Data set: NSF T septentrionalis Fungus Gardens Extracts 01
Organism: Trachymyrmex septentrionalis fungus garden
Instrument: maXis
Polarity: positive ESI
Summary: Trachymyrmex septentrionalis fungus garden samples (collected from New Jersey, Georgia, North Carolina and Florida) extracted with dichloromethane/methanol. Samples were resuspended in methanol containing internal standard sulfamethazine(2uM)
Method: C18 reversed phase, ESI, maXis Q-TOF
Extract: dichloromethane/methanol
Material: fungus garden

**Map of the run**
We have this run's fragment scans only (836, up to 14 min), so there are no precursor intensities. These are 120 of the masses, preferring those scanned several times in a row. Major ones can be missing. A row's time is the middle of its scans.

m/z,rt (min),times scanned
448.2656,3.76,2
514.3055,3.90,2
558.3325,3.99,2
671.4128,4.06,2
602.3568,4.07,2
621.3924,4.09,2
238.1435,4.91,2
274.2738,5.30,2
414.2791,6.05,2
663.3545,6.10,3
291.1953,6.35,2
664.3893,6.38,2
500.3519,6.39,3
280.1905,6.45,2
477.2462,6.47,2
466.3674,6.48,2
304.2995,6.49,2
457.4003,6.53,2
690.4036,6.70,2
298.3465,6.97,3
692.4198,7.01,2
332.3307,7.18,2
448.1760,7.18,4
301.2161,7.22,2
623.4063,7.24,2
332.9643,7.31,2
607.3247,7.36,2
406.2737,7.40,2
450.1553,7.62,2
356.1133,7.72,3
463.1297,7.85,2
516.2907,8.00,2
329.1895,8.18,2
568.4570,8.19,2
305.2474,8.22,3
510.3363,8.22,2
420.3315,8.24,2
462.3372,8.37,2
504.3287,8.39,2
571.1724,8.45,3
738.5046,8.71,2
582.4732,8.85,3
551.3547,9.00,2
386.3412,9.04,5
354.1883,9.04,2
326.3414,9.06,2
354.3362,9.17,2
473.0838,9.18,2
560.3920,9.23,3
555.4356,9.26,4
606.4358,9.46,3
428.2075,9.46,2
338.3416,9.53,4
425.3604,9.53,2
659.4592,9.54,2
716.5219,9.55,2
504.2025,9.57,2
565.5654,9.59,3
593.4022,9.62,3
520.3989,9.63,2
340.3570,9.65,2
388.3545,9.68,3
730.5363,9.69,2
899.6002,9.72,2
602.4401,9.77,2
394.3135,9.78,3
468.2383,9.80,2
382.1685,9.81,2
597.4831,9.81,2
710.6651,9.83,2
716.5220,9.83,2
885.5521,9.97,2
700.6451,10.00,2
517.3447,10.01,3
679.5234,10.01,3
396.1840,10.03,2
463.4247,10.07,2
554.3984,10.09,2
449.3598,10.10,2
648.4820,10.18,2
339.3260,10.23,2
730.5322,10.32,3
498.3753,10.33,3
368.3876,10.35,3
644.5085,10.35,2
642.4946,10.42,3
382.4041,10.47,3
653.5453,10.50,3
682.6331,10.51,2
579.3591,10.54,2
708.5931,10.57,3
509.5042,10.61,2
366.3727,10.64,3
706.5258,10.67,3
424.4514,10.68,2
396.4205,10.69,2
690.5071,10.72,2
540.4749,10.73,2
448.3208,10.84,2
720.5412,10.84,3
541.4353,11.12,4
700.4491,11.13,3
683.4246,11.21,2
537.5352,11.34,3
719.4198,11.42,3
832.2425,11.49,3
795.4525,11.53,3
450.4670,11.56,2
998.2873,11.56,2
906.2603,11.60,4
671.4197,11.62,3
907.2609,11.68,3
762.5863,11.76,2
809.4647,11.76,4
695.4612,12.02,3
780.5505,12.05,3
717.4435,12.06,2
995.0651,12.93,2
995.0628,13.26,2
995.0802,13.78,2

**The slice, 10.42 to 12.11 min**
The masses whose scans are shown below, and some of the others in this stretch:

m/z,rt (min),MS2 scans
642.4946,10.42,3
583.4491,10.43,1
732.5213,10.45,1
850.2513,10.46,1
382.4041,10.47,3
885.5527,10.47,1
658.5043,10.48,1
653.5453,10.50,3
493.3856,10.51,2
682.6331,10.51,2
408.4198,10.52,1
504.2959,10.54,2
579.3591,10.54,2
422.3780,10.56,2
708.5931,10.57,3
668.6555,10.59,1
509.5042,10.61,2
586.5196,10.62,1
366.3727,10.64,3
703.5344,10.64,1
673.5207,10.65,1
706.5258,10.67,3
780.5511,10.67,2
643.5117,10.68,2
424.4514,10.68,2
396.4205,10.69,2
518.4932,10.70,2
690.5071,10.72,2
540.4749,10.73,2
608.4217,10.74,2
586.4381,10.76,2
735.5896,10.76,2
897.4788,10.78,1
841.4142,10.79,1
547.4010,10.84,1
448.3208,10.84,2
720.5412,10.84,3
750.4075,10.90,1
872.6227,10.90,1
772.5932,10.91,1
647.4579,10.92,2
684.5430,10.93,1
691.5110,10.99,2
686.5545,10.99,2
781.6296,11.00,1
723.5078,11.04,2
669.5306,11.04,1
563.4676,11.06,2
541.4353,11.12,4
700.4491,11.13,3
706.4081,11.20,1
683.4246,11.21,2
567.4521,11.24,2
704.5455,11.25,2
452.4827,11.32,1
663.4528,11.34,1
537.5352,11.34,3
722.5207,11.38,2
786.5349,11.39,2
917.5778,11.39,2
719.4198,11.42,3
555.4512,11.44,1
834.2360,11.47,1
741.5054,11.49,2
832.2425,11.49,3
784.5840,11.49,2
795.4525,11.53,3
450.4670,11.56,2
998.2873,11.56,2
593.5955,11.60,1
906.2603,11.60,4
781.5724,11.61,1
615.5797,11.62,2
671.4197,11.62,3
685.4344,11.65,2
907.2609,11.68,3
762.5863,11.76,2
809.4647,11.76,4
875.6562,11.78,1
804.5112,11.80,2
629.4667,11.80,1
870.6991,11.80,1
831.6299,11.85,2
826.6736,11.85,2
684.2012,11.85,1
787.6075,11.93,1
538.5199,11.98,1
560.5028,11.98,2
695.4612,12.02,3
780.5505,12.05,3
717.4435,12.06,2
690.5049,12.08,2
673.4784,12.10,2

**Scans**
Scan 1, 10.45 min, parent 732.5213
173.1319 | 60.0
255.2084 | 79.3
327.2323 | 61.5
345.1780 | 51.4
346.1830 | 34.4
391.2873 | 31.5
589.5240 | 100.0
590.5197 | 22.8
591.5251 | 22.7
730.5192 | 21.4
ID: The ion is C46H70NO6+. A better scan would help confirm this.

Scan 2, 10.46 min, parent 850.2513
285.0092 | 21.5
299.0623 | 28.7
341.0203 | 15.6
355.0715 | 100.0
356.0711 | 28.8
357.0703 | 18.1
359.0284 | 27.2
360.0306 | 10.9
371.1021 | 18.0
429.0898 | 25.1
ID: Likely siloxane background ion.

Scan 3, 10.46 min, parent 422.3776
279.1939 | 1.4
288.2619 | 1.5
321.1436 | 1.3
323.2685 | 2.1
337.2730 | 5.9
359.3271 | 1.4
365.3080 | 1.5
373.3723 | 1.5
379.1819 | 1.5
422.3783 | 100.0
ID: Tentative composition C30H48N+. A better scan would help confirm this.

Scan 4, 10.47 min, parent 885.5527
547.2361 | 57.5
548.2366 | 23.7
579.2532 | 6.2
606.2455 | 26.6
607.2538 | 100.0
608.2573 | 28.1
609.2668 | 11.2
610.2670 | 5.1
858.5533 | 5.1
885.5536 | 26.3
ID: Likely formula C55H72N4O6 ([M+H]+, ion C55H73N4O6+). Class: Tetrapyrroles and derivatives.
Fragment ions: 885.5536 = C55H73N4O6+ precursor | 607.2538 = C35H35N4O6+ | 606.2455 = C35H34N4O6+• | 547.2361 = C33H31N4O4+

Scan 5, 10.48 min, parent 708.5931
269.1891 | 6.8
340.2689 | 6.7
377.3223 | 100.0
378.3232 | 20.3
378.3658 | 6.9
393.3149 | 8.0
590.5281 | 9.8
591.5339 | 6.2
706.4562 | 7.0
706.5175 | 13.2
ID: Tentative composition C46H78NO4+. A better scan would help confirm this.

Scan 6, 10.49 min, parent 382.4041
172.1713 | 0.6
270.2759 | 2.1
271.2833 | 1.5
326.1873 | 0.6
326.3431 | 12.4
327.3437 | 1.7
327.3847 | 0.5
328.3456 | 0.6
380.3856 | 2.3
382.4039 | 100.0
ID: The ion is C25H52NO+. A better scan would help confirm this.

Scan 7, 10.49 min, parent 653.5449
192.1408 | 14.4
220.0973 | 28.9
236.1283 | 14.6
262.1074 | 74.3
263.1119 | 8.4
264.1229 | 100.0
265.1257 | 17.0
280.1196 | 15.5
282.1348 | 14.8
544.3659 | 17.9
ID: Tentative composition C38H73N2O6+. Another ion of the same compound would help confirm this.
Fragment ions: 264.1229 = C14H18NO4+ | 262.1074 = C14H16NO4+ | 236.1283 = C13H18NO3+ | 220.0973 = C12H14NO3+

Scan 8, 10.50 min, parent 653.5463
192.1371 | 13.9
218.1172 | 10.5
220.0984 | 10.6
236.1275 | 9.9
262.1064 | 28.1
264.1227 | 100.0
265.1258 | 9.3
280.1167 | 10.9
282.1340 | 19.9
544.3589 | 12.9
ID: Tentative composition C38H73N2O6+. Another ion of the same compound would help confirm this.
Fragment ions: 282.1340 = C14H20NO5+ | 280.1167 = C14H18NO5+ | 264.1227 = C14H18NO4+ | 262.1064 = C14H16NO4+ | 236.1275 = C13H18NO3+ | 218.1172 = C13H16NO2+

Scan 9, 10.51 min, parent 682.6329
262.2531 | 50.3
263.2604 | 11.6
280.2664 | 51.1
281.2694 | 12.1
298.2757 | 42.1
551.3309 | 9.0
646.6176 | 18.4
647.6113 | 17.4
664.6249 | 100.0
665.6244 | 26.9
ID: The ion is C42H84NO5+. A better scan would help confirm this.

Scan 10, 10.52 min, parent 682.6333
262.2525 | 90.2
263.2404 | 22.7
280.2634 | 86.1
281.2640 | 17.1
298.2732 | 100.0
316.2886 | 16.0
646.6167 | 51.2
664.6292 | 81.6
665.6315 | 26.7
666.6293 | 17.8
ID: Likely formula C42H83NO5 ([M+H]+, ion C42H84NO5+). A better scan would help confirm this.
Fragment ions: 298.2732 = C18H36NO2+ | 280.2634 = C18H34NO+ | 262.2525 = C18H32N+

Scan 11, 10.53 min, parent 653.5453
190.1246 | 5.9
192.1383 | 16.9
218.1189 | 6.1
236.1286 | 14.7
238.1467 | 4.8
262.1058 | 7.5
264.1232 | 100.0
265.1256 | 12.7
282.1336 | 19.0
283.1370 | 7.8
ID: Tentative composition C38H73N2O6+. Another ion of the same compound would help confirm this.
Fragment ions: 282.1336 = C14H20NO5+ | 264.1232 = C14H18NO4+ | 236.1286 = C13H18NO3+ | 192.1383 = C12H18NO+

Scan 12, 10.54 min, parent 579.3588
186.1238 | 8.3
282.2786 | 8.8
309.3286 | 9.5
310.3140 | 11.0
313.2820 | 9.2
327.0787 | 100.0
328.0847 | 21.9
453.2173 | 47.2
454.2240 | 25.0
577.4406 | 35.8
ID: Tentative composition C36H52O4P+.
Fragment ions: 453.2173 = C27H34O4P+ (C9H18 lost) | 327.0787 = C18H16O4P+
Chance of each structure for C36H51O4P [M+H]+: bis(2-nonylphenyl) phenyl phosphate, CCCCCCCCCc1ccccc1OP(=O)(Oc1ccccc1)Oc1ccccc1CCCCCCCCC (20%) | bis(4-nonylphenyl) phenyl phosphate, CCCCCCCCCc1ccc(OP(=O)(Oc2ccccc2)Oc2ccc(CCCCCCCCC)cc2)cc1 (7%) | something else (73%)

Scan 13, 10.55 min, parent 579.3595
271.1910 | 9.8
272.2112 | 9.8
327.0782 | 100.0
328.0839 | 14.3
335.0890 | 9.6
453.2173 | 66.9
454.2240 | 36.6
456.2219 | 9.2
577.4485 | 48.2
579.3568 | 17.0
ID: Tentative composition C36H52O4P+.
Fragment ions: 579.3568 = C36H52O4P+ precursor | 453.2173 = C27H34O4P+ (C9H18 lost) | 327.0782 = C18H16O4P+
Chance of each structure for C36H51O4P [M+H]+: bis(2-nonylphenyl) phenyl phosphate, CCCCCCCCCc1ccccc1OP(=O)(Oc1ccccc1)Oc1ccccc1CCCCCCCCC (20%) | bis(4-nonylphenyl) phenyl phosphate, CCCCCCCCCc1ccc(OP(=O)(Oc2ccccc2)Oc2ccc(CCCCCCCCC)cc2)cc1 (11%) | something else (69%)

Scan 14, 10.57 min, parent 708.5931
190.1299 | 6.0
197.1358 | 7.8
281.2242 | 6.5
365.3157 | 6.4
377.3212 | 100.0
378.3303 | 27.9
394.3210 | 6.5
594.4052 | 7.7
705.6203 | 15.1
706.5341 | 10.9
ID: Tentative composition C46H78NO4+. A better scan would help confirm this.
Fragment ions: 377.3212 = C28H41+

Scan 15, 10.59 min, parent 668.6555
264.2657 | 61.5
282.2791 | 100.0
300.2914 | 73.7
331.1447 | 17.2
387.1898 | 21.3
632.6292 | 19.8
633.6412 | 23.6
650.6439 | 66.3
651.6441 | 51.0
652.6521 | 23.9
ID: A weak lead: Cer 42:0;O3, C42H85NO4, [M+H]+. Some main peaks are unassigned, so the spectrum may be mixed.

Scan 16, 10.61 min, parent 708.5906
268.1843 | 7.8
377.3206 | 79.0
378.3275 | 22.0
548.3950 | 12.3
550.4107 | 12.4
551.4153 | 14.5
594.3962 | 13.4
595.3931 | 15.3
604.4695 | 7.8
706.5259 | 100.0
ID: Tentative composition C46H78NO4+. A better scan would help confirm this. Some main peaks are unassigned, so the spectrum may be mixed.

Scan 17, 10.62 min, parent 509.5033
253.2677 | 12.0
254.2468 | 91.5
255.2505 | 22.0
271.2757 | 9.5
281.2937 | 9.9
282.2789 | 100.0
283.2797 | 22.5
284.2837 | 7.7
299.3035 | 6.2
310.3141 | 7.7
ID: Tentative composition C32H65N2O2+. A better scan would help confirm this.
Fragment ions: 282.2789 = C18H36NO+ | 281.2937 = C18H37N2+ | 254.2468 = C16H32NO+

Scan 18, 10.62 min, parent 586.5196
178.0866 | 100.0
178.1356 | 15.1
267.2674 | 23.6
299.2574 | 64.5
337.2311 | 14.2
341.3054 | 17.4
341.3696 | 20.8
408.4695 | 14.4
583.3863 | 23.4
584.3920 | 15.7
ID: Tentative formulas, best first: C38H68NO3+, score 0.72. If right, neutral C38H67NO3, [M+H]+. Under C38H68NO3+: peaks explained: 341.3054 C21H41O3+, 299.2574 C18H35O3+, 267.2674 C18H35O+, 178.0866 C10H12NO2+. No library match.

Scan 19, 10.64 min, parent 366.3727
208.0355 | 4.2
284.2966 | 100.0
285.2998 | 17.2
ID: The ion is C24H48NO+. A better scan would help confirm this.

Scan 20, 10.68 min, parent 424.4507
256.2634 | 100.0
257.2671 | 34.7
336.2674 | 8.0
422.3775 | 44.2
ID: [M+H]+ of C28H57NO; a weak lead is N-dodecylhexadecanamide, CCCCCCCCCCCCCCCC(=O)NCCCCCCCCCCCC or something close to it. A better scan would help confirm this.
Fragment ions: 256.2634 = C16H34NO+ (C12H24 lost)

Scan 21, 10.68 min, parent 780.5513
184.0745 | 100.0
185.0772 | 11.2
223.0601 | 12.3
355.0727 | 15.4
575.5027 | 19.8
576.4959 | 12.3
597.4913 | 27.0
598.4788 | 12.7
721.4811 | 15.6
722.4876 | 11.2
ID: Tentative composition C44H79NO8P+.

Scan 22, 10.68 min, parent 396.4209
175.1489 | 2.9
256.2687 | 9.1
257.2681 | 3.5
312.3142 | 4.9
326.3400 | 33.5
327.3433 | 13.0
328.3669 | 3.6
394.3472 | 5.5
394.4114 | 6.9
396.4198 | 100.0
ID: Tentative composition C26H54NO+. A better scan would help confirm this.

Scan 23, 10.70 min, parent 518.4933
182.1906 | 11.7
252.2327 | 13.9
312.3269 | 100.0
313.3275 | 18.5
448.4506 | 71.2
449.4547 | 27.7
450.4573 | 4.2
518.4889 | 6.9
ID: Tentative composition C34H64NO2+. A better scan would help confirm this.
Fragment ions: 518.4889 = C34H64NO2+ precursor | 448.4506 = C30H58NO+ (C4H6O lost) | 312.3269 = C20H42NO+ | 252.2327 = C16H30NO+ | 182.1906 = C12H24N+

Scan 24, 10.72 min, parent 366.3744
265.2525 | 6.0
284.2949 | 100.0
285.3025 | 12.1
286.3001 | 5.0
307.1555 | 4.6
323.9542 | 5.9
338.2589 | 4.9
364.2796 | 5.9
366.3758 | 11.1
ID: Likely formula C24H47NO ([M+H]+, ion C24H48NO+).
Fragment ions: 366.3758 = C24H48NO+ precursor | 284.2949 = C18H38NO+ (C6H10 lost) | 265.2525 = C18H33O+ (C6H15N lost)
Chance of each structure for C24H47NO [M+H]+: N-cyclohexyloctadecanamide, CCCCCCCCCCCCCCCCCC(=O)NC1CCCCC1 (29%) | something else (71%)

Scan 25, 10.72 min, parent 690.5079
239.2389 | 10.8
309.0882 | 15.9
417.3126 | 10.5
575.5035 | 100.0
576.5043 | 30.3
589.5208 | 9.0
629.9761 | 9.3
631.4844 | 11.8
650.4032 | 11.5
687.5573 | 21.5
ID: Tentative composition C37H73NO8P+. Class: Glycerophospholipids.
Fragment ions: 417.3126 = C23H46O4P+ | 309.0882 = C15H18O5P+

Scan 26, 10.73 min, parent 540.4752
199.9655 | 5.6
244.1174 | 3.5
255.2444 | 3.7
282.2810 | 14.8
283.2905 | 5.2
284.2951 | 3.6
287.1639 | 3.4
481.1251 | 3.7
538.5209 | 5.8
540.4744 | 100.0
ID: Tentative composition C34H63NNaO2+. Another ion of the same compound would help confirm this.

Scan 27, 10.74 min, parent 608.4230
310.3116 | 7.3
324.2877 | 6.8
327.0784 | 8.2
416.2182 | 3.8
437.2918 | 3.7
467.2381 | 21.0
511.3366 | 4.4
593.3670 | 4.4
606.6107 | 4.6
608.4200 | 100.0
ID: Tentative composition C36H60NNaO3P+. Another ion of the same compound would help confirm this.

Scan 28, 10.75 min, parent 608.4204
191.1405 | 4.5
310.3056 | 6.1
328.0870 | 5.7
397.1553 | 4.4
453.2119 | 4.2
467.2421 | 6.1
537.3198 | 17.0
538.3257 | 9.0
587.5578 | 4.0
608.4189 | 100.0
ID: Tentative composition C36H60NNaO3P+. Another ion of the same compound would help confirm this.

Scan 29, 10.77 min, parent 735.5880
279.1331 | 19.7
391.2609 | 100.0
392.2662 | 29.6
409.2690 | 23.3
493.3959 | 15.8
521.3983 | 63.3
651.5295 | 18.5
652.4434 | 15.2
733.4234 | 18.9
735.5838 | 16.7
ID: Tentative composition C43H79N2O7+.
Fragment ions: 735.5838 = C43H79N2O7+ precursor | 651.5295 = C38H71N2O6+ (C5H8O lost) | 409.2690 = C22H37N2O5+ | 391.2609 = C27H35O2+ | 279.1331 = C14H19N2O4+

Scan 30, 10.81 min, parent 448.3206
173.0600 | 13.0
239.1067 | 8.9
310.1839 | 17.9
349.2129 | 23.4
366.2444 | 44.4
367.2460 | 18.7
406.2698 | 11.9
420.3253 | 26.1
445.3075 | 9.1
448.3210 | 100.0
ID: Mass differences fit CO to 420.3253. Formula: undetermined. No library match.

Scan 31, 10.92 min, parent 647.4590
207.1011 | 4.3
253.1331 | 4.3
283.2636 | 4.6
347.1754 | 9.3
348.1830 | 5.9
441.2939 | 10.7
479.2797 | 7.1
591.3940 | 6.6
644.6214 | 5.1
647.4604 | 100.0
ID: Tentative composition C42H64O3P+. A better scan would help confirm this.

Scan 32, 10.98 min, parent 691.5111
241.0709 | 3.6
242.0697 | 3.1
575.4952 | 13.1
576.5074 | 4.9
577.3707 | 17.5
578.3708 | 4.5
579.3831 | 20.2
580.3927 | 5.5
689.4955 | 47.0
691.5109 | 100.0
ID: Tentative composition C39H72NaO8+. Another ion of the same compound would help confirm this.

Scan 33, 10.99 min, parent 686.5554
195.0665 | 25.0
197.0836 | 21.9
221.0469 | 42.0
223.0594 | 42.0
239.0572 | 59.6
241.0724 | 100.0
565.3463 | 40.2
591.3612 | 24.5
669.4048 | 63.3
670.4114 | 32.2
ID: Tentative composition C39H76NO8+. A better scan would help confirm this.

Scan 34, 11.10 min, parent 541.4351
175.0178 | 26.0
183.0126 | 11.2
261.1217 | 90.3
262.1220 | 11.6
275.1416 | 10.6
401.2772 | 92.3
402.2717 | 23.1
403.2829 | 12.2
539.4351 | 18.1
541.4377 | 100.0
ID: Tentative composition C30H63NaO4P+.
Fragment ions: 541.4377 = C30H63NaO4P+ precursor | 401.2772 = C20H43NaO4P+ (C10H20 lost) | 261.1217 = C10H23NaO4P+

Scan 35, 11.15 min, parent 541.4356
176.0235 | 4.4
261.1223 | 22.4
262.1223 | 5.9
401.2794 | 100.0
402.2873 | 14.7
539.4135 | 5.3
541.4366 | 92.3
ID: Tentative composition C30H63NaO4P+. A better scan would help confirm this.
Fragment ions: 541.4366 = C30H63NaO4P+ precursor | 401.2794 = C20H43NaO4P+ (C10H20 lost) | 261.1223 = C10H23NaO4P+

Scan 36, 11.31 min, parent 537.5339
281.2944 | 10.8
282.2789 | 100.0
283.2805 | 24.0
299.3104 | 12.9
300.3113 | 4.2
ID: [M+H]+ of C34H68N2O2; a weak lead is N-[2-(hexadecanoylamino)ethyl]hexadecanamide, CCCCCCCCCCCCCCCC(=O)NCCNC(=O)CCCCCCCCCCCCCCC or something close to it. A better scan would help confirm this.
Fragment ions: 282.2789 = C18H36NO+ | 281.2944 = C18H37N2+

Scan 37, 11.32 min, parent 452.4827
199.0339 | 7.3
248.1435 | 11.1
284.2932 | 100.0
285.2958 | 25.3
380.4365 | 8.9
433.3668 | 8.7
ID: [M+H]+ of C30H61NO; a weak lead is N-dodecyloctadecanamide, CCCCCCCCCCCCCCCCCC(=O)NCCCCCCCCCCCC or something close to it.
Fragment ions: 284.2932 = C18H38NO+ (C12H24 lost)

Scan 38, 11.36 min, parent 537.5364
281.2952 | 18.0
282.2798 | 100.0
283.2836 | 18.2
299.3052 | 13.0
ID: [M+H]+ of C34H68N2O2; a weak lead is N-[2-(hexadecanoylamino)ethyl]hexadecanamide, CCCCCCCCCCCCCCCC(=O)NCCNC(=O)CCCCCCCCCCCCCCC or something close to it. Class: Fatty Acyls.
Fragment ions: 299.3052 = C18H39N2O+ | 282.2798 = C18H36NO+ | 281.2952 = C18H37N2+

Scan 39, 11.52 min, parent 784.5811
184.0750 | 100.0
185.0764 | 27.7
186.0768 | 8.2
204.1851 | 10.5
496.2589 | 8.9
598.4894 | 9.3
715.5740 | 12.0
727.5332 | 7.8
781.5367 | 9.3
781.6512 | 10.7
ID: Probably PC 36:3, C44H82NO8P, as [M+H]+.
Fragment ions: 184.0750 = C12H10NO+

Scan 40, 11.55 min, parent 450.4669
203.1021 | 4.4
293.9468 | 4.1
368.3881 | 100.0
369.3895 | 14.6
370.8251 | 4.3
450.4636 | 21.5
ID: Likely formula C30H59NO ([M+H]+, ion C30H60NO+). Class: Fatty Acyls. A better scan would help confirm this.
Fragment ions: 450.4636 = C30H60NO+ precursor | 368.3881 = C24H50NO+ (C6H10 lost)

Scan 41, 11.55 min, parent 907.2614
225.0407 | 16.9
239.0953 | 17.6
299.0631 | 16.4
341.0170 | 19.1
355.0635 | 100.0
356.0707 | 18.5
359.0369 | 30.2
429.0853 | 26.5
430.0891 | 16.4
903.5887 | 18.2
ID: Likely siloxane background ion. A better scan would help confirm this.

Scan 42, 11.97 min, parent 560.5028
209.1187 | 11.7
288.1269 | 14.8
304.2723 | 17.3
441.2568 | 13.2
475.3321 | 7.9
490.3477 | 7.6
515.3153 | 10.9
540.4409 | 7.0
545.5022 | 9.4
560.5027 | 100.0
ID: Tentative composition C34H67NNaO3+. Another ion of the same compound would help confirm this.

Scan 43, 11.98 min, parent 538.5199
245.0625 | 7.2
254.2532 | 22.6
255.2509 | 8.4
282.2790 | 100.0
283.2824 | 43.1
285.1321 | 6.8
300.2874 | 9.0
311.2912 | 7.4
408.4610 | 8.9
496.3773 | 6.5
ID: A weak lead: Cer 34:1;O2, C34H67NO3, [M+H]+. A better scan would help confirm this.
Fragment ions: 282.2790 = C18H36NO+

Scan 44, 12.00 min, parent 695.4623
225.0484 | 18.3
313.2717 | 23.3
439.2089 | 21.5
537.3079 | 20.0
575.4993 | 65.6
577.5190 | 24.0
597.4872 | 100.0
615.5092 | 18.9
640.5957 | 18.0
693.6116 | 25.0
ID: Probably PA 34:2, C37H69O8P, as [M+Na]+.

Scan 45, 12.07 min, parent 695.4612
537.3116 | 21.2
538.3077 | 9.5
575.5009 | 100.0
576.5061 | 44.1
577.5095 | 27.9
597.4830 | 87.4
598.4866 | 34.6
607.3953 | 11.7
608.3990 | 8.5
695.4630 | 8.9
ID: Likely formula C37H69O8P ([M+Na]+, ion C37H69NaO8P+). Class: Glycerophospholipids.
Fragment ions: 695.4630 = C37H69NaO8P+ precursor | 597.4830 = C37H66NaO4+ (H3PO4 lost) | 575.5009 = C35H68NaO4+ (C2HO4P lost)

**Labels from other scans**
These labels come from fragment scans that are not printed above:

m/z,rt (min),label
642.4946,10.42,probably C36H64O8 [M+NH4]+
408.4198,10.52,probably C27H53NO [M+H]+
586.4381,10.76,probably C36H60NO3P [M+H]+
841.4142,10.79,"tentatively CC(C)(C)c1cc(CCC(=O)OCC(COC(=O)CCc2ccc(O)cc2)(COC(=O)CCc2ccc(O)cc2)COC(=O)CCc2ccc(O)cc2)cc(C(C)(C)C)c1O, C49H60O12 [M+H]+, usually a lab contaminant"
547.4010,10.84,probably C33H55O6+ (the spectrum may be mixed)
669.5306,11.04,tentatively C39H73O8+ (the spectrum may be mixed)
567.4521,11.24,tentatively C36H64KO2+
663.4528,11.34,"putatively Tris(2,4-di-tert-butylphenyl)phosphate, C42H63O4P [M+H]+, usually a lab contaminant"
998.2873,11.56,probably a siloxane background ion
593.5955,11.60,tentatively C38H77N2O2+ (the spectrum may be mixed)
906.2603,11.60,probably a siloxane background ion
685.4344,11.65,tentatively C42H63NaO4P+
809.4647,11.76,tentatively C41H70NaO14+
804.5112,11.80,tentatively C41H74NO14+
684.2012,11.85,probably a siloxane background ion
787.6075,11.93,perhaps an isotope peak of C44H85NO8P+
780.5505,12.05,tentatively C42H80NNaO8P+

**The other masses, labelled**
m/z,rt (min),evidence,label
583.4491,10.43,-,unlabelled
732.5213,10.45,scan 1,probably C46H70NO6+
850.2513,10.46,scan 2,probably a siloxane background ion
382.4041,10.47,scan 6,probably C25H52NO+
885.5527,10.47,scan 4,probably C55H72N4O6 [M+H]+
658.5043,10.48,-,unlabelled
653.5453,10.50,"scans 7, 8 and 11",tentatively C38H73N2O6+
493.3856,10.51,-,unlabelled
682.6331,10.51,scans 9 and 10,probably C42H83NO5 [M+H]+
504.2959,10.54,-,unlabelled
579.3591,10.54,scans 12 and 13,tentatively C36H52O4P+
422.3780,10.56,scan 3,tentatively C30H48N+
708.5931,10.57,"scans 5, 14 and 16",tentatively C46H78NO4+
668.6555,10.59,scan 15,"tentatively Cer 42:0;O3, C42H85NO4 [M+H]+ (the spectrum may be mixed)"
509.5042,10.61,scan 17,tentatively C32H65N2O2+
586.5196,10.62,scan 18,unlabelled
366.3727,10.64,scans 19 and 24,probably C24H47NO [M+H]+
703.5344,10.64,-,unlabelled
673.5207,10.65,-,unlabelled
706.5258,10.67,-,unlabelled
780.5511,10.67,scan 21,tentatively C44H79NO8P+
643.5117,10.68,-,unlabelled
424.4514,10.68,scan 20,"tentatively N-dodecylhexadecanamide or an isomer, C28H57NO [M+H]+, usually a lab contaminant"
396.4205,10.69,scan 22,tentatively C26H54NO+
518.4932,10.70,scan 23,tentatively C34H64NO2+
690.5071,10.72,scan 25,tentatively C37H73NO8P+
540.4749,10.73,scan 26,tentatively C34H63NNaO2+
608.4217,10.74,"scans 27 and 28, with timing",probably [M+Na]+ of the molecule that gives 586.4381 (C36H60NO3P)
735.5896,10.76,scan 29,tentatively C43H79N2O7+
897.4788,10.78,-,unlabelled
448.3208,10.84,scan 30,unlabelled
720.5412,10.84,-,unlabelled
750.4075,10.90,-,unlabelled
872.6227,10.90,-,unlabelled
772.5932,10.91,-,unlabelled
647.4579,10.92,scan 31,tentatively C42H64O3P+
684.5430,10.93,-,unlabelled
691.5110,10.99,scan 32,tentatively C39H72NaO8+
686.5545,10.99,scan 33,tentatively C39H76NO8+
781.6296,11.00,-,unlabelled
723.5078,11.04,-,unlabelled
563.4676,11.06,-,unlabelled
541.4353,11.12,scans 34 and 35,tentatively C30H63NaO4P+
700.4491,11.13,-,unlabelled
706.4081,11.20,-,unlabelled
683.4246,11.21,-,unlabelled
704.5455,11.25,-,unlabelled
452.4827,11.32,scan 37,"tentatively N-dodecyloctadecanamide or an isomer, C30H61NO [M+H]+, usually a lab contaminant"
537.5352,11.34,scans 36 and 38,"tentatively N-[2-(hexadecanoylamino)ethyl]hexadecanamide or an isomer, C34H68N2O2 [M+H]+, usually a lab contaminant"
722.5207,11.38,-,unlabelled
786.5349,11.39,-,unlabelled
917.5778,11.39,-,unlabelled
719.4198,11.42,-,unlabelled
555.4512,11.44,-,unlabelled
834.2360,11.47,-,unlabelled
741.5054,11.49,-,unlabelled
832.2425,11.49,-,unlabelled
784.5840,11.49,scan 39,"likely PC 36:3, C44H82NO8P [M+H]+"
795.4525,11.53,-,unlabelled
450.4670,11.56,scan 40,probably C30H59NO [M+H]+
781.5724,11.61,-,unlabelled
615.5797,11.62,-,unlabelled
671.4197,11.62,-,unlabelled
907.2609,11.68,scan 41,probably a siloxane background ion
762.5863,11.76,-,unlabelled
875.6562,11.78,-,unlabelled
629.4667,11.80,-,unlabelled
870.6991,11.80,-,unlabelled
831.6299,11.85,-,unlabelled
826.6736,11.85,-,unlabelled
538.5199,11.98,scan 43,"tentatively Cer 34:1;O2, C34H67NO3 [M+H]+"
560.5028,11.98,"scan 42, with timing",probably [M+Na]+ of the molecule that gives 538.5199 (tentatively Cer 34:1;O2)
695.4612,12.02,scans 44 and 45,"likely PA 34:2, C37H69O8P [M+Na]+"
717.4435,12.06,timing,probably [M+2Na-H]+ of the molecule that gives 695.4612 (likely PA 34:2)
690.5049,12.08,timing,probably [M+NH4]+ of the molecule that gives 695.4612 (likely PA 34:2)
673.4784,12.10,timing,probably [M+H]+ of the molecule that gives 695.4612 (likely PA 34:2)

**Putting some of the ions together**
- At 10.76 min, 2 masses probably come from one molecule, C36H60NO3P: 586.4381 [M+H]+ and 608.4217 [M+Na]+.
- At 11.98 min, 2 masses probably come from one molecule, tentatively Cer 34:1;O2 (C34H67NO3): 538.5199 [M+H]+ and 560.5028 [M+Na]+.
- At 12.02 min, 4 masses probably come from one molecule, likely PA 34:2 (C37H69O8P): 695.4612 [M+Na]+, 673.4784 [M+H]+, 690.5049 [M+NH4]+ and 717.4435 [M+2Na-H]+.